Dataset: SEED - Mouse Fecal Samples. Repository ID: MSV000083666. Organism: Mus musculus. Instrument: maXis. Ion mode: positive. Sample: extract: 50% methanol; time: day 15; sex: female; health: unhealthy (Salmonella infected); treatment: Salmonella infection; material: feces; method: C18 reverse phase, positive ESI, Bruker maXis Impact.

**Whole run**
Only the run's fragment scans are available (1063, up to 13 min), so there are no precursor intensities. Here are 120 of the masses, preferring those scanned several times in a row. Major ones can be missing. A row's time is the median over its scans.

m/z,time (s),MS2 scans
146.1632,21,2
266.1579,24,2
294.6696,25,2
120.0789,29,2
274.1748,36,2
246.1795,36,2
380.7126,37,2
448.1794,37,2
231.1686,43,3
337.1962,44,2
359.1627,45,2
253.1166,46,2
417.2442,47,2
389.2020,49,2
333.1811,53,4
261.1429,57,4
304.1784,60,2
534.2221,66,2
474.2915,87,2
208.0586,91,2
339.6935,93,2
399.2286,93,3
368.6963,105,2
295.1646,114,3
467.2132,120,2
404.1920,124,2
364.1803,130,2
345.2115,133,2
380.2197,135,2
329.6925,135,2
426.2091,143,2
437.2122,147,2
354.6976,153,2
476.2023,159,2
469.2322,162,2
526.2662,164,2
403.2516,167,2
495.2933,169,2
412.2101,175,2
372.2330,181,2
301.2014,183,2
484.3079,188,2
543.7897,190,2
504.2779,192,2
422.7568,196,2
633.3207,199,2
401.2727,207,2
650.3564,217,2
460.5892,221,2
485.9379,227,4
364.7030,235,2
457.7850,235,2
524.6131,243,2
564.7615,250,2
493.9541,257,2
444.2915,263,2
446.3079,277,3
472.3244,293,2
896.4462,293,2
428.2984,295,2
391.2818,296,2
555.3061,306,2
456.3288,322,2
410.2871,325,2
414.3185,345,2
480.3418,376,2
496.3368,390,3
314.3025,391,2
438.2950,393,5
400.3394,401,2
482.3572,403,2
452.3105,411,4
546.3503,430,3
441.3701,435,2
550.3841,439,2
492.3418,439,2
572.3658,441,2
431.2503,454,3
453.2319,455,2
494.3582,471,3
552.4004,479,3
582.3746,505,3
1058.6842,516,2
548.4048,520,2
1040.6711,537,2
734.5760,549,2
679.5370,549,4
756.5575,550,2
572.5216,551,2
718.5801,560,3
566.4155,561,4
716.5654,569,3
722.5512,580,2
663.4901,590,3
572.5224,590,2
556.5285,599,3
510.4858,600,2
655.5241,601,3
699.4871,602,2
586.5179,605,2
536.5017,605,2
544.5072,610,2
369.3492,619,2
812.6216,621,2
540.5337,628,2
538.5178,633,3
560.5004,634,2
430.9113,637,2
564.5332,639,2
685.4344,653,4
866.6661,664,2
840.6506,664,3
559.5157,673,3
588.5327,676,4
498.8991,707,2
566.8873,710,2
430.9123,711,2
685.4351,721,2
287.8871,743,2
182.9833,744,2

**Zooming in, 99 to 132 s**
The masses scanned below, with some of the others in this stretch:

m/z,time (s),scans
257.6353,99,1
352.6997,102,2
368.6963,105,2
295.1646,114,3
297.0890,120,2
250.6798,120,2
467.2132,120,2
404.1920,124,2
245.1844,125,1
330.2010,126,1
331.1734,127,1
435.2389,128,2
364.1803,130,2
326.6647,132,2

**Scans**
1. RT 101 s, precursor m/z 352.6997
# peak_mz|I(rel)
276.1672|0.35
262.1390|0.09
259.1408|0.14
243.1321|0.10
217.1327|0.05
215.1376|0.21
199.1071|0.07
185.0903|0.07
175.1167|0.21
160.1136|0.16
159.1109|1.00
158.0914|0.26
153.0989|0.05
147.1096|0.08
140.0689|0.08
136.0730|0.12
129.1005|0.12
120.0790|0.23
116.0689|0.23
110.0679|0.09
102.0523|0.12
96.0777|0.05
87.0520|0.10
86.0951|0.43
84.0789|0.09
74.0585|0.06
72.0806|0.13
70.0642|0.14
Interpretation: Small ions: 116.0689 C5H10NO2+, 102.0523 C4H8NO2+, 86.0951 C5H12N+, 84.0789 C5H10N+, 74.0585 C3H8NO+, 72.0806 C4H10N+, 70.0642 C4H8N+. Often a marker: 86.0951 (leucine or isoleucine immonium); isomers are possible.

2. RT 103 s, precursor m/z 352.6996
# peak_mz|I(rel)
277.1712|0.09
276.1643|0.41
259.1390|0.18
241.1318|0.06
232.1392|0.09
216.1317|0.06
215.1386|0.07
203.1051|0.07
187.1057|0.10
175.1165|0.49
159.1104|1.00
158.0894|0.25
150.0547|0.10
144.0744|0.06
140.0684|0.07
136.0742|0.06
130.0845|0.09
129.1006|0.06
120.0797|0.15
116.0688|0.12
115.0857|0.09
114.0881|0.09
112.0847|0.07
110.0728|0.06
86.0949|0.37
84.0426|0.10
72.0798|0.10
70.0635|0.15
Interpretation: Small ions: 116.0688 C5H10NO2+, 115.0857 C5H11N2O+, 86.0949 C5H12N+, 72.0798 C4H10N+, 70.0635 C4H8N+. Often a marker: 86.0949 (leucine or isoleucine immonium); isomers are possible.

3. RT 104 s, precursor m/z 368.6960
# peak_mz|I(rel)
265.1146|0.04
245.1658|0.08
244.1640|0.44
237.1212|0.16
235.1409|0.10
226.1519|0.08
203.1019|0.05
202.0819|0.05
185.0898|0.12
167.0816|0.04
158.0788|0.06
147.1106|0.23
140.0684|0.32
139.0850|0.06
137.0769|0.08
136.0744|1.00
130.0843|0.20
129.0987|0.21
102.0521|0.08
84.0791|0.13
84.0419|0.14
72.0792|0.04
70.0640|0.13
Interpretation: Small ions: 84.0791 C5H10N+, 70.0640 C4H8N+.

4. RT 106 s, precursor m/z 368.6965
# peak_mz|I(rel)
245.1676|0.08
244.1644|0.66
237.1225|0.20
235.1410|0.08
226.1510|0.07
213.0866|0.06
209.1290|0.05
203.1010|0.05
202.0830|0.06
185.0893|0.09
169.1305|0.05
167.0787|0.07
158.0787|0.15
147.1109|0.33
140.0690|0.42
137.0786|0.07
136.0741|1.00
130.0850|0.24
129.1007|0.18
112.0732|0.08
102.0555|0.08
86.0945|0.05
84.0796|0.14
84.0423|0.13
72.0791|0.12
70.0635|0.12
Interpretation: Small ions: 102.0555 C4H8NO2+, 84.0796 C5H10N+, 72.0791 C4H10N+, 70.0635 C4H8N+.

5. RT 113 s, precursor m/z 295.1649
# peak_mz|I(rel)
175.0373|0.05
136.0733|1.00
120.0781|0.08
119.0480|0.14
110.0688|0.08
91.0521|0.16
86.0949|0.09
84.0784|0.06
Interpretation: [M+H]+ of H-Tyr-Leu-OH (C15H22N2O4); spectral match. CC(C)CC(NC(=O)C(N)Cc1ccc(O)cc1)C(=O)O Ambiguous: H-Tyr-Ile-OH (CCC(C)C(NC(=O)C(N)Cc1ccc(O)cc1)C(=O)O) fits too.
Peak formulas, by exact mass:
  m/z 119.0480 C8H7O+
  m/z 91.0521 C7H7+
  m/z 86.0949 C5H12N+
  m/z 84.0784 C5H10N+

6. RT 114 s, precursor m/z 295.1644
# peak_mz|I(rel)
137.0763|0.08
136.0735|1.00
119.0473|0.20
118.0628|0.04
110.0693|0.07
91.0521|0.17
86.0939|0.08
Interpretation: [M+H]+ of C15H22N2O4: H-Tyr-Leu-OH, CC(C)CC(NC(=O)C(N)Cc1ccc(O)cc1)C(=O)O, or an isomer much like it. Class: Carboxylic acids and derivatives.
Ranked candidates for C15H22N2O4 [M+H]+:
  H-Tyr-Leu-OH, CC(C)CC(NC(=O)C(N)Cc1ccc(O)cc1)C(=O)O: 0.40
  H-Tyr-Ile-OH, CCC(C)C(NC(=O)C(N)Cc1ccc(O)cc1)C(=O)O: 0.09
  none of these: 0.51
Peak formulas, by exact mass:
  m/z 119.0473 C8H7O+
  m/z 118.0628 C8H8N+
  m/z 91.0521 C7H7+
  m/z 86.0939 C5H12N+

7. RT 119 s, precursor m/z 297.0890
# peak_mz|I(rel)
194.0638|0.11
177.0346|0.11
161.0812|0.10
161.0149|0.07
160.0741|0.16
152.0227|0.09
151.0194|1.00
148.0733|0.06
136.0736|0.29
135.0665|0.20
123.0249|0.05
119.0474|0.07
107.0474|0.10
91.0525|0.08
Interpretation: Candidate ion formulas, none certain: C13H17N2O4S+ 0.64. If right, neutral C13H16N2O4S, [M+H]+. Under C13H17N2O4S+: assigned product ions: 194.0638 C10H12NOS+, 177.0346 C10H9OS+, 161.0812 C7H13O4+, 161.0149 C8H5N2S+, 160.0741 C10H10NO+, 151.0194 C8H7OS+, 148.0733 C9H10NO+, 123.0249 C7H7S+, 119.0474 C8H7O+, 107.0474 C7H7O+, 91.0525 C7H7+.

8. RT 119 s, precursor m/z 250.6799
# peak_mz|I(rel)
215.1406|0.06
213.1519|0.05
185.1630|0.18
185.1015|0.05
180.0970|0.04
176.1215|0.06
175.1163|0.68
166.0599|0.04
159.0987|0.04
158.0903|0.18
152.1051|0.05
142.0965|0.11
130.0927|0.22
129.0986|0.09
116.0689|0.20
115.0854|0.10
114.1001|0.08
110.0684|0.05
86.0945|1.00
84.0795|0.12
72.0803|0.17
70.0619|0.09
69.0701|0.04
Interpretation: No annotation.

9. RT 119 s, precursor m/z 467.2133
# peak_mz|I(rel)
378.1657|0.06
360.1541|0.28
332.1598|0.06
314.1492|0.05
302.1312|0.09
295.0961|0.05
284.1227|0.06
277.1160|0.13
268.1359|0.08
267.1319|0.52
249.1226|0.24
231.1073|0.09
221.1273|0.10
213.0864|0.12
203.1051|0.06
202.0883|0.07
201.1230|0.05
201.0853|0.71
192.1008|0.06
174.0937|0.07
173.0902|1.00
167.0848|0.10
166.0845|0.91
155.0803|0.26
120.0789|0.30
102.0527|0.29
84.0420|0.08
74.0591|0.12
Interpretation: Ion C21H31N4O8+, likely [M+H]+ of C21H30N4O8; structure open. Class: Polypeptides.
Ranked candidates for C21H30N4O8 [M+H]+:
  CC(N)C(=O)NC(CCC(=O)O)C(=O)NC(C(=O)NC(Cc1ccccc1)C(=O)O)C(C)O: 0.22
  none of these: 0.78
Peak formulas, by exact mass:
  m/z 360.1541 C18H22N3O5+
  m/z 332.1598 C17H22N3O4+
  m/z 314.1492 C17H20N3O3+
  m/z 302.1312 C12H20N3O6+
  m/z 295.0961 C18H15O4+
  m/z 277.1160 C14H17N2O4+
  m/z 267.1319 C13H19N2O4+
  m/z 231.1073 C8H15N4O4+
  m/z 221.1273 C12H17N2O2+
  m/z 213.0864 C9H13N2O4+
  m/z 203.1051 C13H15O2+
  m/z 201.1230 C9H17N2O3+
  m/z 201.0853 C8H13N2O4+
  m/z 192.1008 C11H14NO2+
  m/z 173.0902 C7H13N2O3+
  m/z 166.0845 C9H12NO2+
  m/z 155.0803 C7H11N2O2+
  m/z 74.0591 C3H8NO+

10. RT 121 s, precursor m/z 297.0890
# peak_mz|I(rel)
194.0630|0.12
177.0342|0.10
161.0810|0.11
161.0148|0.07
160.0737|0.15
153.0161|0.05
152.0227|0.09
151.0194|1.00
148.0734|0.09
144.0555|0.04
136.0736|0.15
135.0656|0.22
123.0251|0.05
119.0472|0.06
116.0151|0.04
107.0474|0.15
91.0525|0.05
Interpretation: Candidate ion formulas, none certain: C13H17N2O4S+ 0.63. If right, neutral C13H16N2O4S, [M+H]+. Under C13H17N2O4S+: peaks explained: 194.0630 C10H12NOS+, 177.0342 C10H9OS+, 161.0810 C7H13O4+, 161.0148 C8H5N2S+, 160.0737 C10H10NO+, 153.0161 C7H5O4+, 151.0194 C8H7OS+, 148.0734 C9H10NO+, 135.0656 C5H11O4+, 123.0251 C7H7S+, 119.0472 C8H7O+, 116.0151 C4H6NOS+, 107.0474 C7H7O+, 91.0525 C7H7+.

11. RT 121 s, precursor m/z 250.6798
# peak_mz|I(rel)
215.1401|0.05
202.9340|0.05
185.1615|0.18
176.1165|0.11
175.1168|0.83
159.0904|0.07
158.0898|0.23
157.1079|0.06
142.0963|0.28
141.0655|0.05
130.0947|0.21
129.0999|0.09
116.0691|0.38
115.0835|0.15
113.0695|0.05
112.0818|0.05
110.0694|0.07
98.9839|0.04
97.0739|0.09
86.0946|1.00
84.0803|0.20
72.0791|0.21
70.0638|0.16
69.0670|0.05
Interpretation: No confident match or formula.

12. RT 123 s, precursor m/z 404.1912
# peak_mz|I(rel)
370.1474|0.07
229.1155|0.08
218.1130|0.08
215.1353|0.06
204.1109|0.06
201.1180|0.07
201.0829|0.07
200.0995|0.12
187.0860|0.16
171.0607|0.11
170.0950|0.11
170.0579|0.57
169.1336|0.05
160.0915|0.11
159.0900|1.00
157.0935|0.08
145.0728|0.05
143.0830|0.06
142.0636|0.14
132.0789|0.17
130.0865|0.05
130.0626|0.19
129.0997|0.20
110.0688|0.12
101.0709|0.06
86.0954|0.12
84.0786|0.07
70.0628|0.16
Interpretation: [M+H]+ of C19H25N5O5; a weak lead is CC(NC(=O)C(CCC(N)=O)NC(=O)C(N)Cc1c[nH]c2ccccc12)C(=O)O or something close to it. Class: Polypeptides.
Peak formulas, by exact mass:
  m/z 370.1474 C18H20N5O4+
  m/z 229.1155 C10H17N2O4+
  m/z 218.1130 C8H16N3O4+
  m/z 204.1109 C11H14N3O+
  m/z 187.0860 C11H11N2O+
  m/z 170.0950 C12H12N+
  m/z 170.0579 C11H8NO+
  m/z 169.1336 C9H17N2O+
  m/z 159.0900 C10H11N2+
  m/z 143.0830 C11H11+
  m/z 142.0636 C10H8N+
  m/z 132.0789 C9H10N+
  m/z 130.0865 C6H12NO2+
  m/z 130.0626 C9H8N+
  m/z 110.0688 C5H8N3+
  m/z 101.0709 C4H9N2O+
  m/z 86.0954 C5H12N+
  m/z 84.0786 C5H10N+
  m/z 70.0628 C4H8N+

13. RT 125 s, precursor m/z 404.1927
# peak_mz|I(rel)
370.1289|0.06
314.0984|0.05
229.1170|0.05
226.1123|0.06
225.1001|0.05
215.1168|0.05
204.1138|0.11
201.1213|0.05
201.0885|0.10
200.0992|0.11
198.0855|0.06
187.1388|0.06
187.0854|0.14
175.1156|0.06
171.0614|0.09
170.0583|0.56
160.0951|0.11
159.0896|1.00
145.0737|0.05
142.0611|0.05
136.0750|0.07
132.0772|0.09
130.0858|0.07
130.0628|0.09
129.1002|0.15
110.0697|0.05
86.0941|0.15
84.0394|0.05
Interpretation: [M+H]+ of C19H25N5O5; a weak lead is CC(NC(=O)C(CCC(N)=O)NC(=O)C(N)Cc1c[nH]c2ccccc12)C(=O)O or something close to it.
Peak formulas, by exact mass:
  m/z 314.0984 C17H16NO5+ (loss of C2H10N4)
  m/z 229.1170 C10H17N2O4+
  m/z 226.1123 C5H16N5O5+
  m/z 225.1001 C14H13N2O+
  m/z 215.1168 C13H15N2O+
  m/z 201.1213 C9H17N2O3+
  m/z 201.0885 C13H13O2+
  m/z 198.0855 C8H12N3O3+
  m/z 187.0854 C11H11N2O+
  m/z 175.1156 C6H15N4O2+
  m/z 170.0583 C11H8NO+
  m/z 159.0896 C10H11N2+
  m/z 145.0737 C9H9N2+
  m/z 130.0858 C6H12NO2+
  m/z 130.0628 C9H8N+
  m/z 110.0697 C5H8N3+
  m/z 86.0941 C5H12N+

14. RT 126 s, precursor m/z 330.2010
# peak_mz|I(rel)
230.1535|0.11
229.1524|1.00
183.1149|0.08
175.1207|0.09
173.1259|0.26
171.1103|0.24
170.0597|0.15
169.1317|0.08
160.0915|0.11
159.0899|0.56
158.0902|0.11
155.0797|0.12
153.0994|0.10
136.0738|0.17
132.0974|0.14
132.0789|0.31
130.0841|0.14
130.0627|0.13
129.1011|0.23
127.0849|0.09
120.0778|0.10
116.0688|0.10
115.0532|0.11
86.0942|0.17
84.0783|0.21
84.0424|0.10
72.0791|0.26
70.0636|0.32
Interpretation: Tentative composition C15H28N3O5+.
Ranked candidates for C15H27N3O5 [M+H]+:
  Thr-Pro-Ile, CCC(C)C(NC(=O)C1CCCN1C(=O)C(N)C(C)O)C(=O)O: 0.40
  none of these: 0.60
Peak formulas, by exact mass:
  m/z 229.1524 C11H21N2O3+
  m/z 183.1149 C14H15+
  m/z 175.1207 C11H15N2+
  m/z 173.1259 C8H17N2O2+
  m/z 171.1103 C8H15N2O2+
  m/z 170.0597 C11H8NO+
  m/z 169.1317 C9H17N2O+
  m/z 159.0899 C10H11N2+
  m/z 158.0902 C6H12N3O2+
  m/z 155.0797 C7H11N2O2+
  m/z 153.0994 C8H13N2O+
  m/z 132.0789 C9H10N+
  m/z 130.0841 C6H12NO2+
  m/z 130.0627 C9H8N+
  m/z 127.0849 C6H11N2O+
  m/z 116.0688 C5H10NO2+
  m/z 115.0532 C9H7+
  m/z 86.0942 C5H12N+
  m/z 84.0783 C5H10N+
  m/z 84.0424 C4H6NO+
  m/z 72.0791 C4H10N+
  m/z 70.0636 C4H8N+

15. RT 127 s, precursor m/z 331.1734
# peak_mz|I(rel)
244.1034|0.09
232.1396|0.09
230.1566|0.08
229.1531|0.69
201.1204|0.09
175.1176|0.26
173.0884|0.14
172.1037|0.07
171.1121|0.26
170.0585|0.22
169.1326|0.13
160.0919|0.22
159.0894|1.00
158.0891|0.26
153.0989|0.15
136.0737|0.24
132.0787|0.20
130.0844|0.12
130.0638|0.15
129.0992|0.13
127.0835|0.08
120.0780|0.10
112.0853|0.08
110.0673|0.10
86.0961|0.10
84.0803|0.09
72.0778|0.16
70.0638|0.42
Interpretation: Small ions: 86.0961 C5H12N+, 84.0803 C5H10N+, 70.0638 C4H8N+. Often a marker: 70.0638 (proline immonium); isomers are possible.

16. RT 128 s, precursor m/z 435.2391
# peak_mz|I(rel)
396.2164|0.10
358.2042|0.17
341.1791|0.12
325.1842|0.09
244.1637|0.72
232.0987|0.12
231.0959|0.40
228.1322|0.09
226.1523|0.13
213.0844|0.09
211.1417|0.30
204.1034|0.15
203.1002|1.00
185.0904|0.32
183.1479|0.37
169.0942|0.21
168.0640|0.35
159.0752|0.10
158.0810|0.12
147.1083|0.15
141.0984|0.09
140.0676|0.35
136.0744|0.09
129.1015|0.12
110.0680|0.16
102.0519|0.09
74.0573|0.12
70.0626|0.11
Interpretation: Reads as magnesium adduct ion (MgC15H38N3O8Na+).

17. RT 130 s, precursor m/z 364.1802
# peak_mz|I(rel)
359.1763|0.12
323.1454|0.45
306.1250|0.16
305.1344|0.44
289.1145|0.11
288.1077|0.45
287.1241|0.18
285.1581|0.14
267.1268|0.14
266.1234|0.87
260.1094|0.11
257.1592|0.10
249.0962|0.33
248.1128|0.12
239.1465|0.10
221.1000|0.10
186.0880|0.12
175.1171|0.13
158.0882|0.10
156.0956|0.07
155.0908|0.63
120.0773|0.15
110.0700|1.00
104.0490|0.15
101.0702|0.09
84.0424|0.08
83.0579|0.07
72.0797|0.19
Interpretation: Small ions: 104.0490 C7H6N+, 101.0702 C4H9N2O+, 72.0797 C4H10N+.

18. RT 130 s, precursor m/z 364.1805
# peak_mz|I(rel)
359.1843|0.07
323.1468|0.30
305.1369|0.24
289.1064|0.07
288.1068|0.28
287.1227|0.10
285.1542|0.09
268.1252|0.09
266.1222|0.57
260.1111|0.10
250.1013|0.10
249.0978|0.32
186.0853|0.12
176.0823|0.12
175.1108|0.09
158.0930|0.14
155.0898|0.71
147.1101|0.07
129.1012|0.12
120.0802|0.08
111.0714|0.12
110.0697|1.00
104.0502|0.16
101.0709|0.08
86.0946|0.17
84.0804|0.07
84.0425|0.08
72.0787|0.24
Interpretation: Tentative composition C16H27N3NaO5+. Another ion of the same compound would help confirm this.
Peak formulas, by exact mass:
  m/z 305.1369 C15H22NaO5+ (loss of CH5N3)
  m/z 287.1227 C15H20NaO4+ (loss of CH7N3O)
  m/z 285.1542 C15H22N2NaO2+ (loss of CH5NO3)
  m/z 175.1108 C12H15O+
  m/z 158.0930 C9H13NNa+
  m/z 147.1101 C6H15N2O2+
  m/z 104.0502 C7H6N+
  m/z 101.0709 C4H9N2O+
  m/z 86.0946 C5H12N+
  m/z 84.0804 C5H10N+
  m/z 72.0787 C4H10N+

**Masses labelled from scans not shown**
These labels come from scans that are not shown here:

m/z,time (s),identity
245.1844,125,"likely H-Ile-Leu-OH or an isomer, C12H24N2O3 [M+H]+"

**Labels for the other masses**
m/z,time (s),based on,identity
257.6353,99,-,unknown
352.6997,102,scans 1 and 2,unknown
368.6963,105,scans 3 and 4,unknown
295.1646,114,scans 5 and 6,"putatively H-Tyr-Leu-OH or an isomer, C15H22N2O4 [M+H]+"
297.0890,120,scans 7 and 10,unknown
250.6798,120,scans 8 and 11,unknown
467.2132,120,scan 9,probably C21H30N4O8 [M+H]+
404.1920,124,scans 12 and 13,"tentatively CC(NC(=O)C(CCC(N)=O)NC(=O)C(N)Cc1c[nH]c2ccccc12)C(=O)O or an isomer, C19H25N5O5 [M+H]+"
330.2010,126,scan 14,tentatively C15H28N3O5+
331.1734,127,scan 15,unknown
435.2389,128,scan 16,probably a magnesium adduct ion
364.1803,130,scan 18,tentatively C16H27N3NaO5+
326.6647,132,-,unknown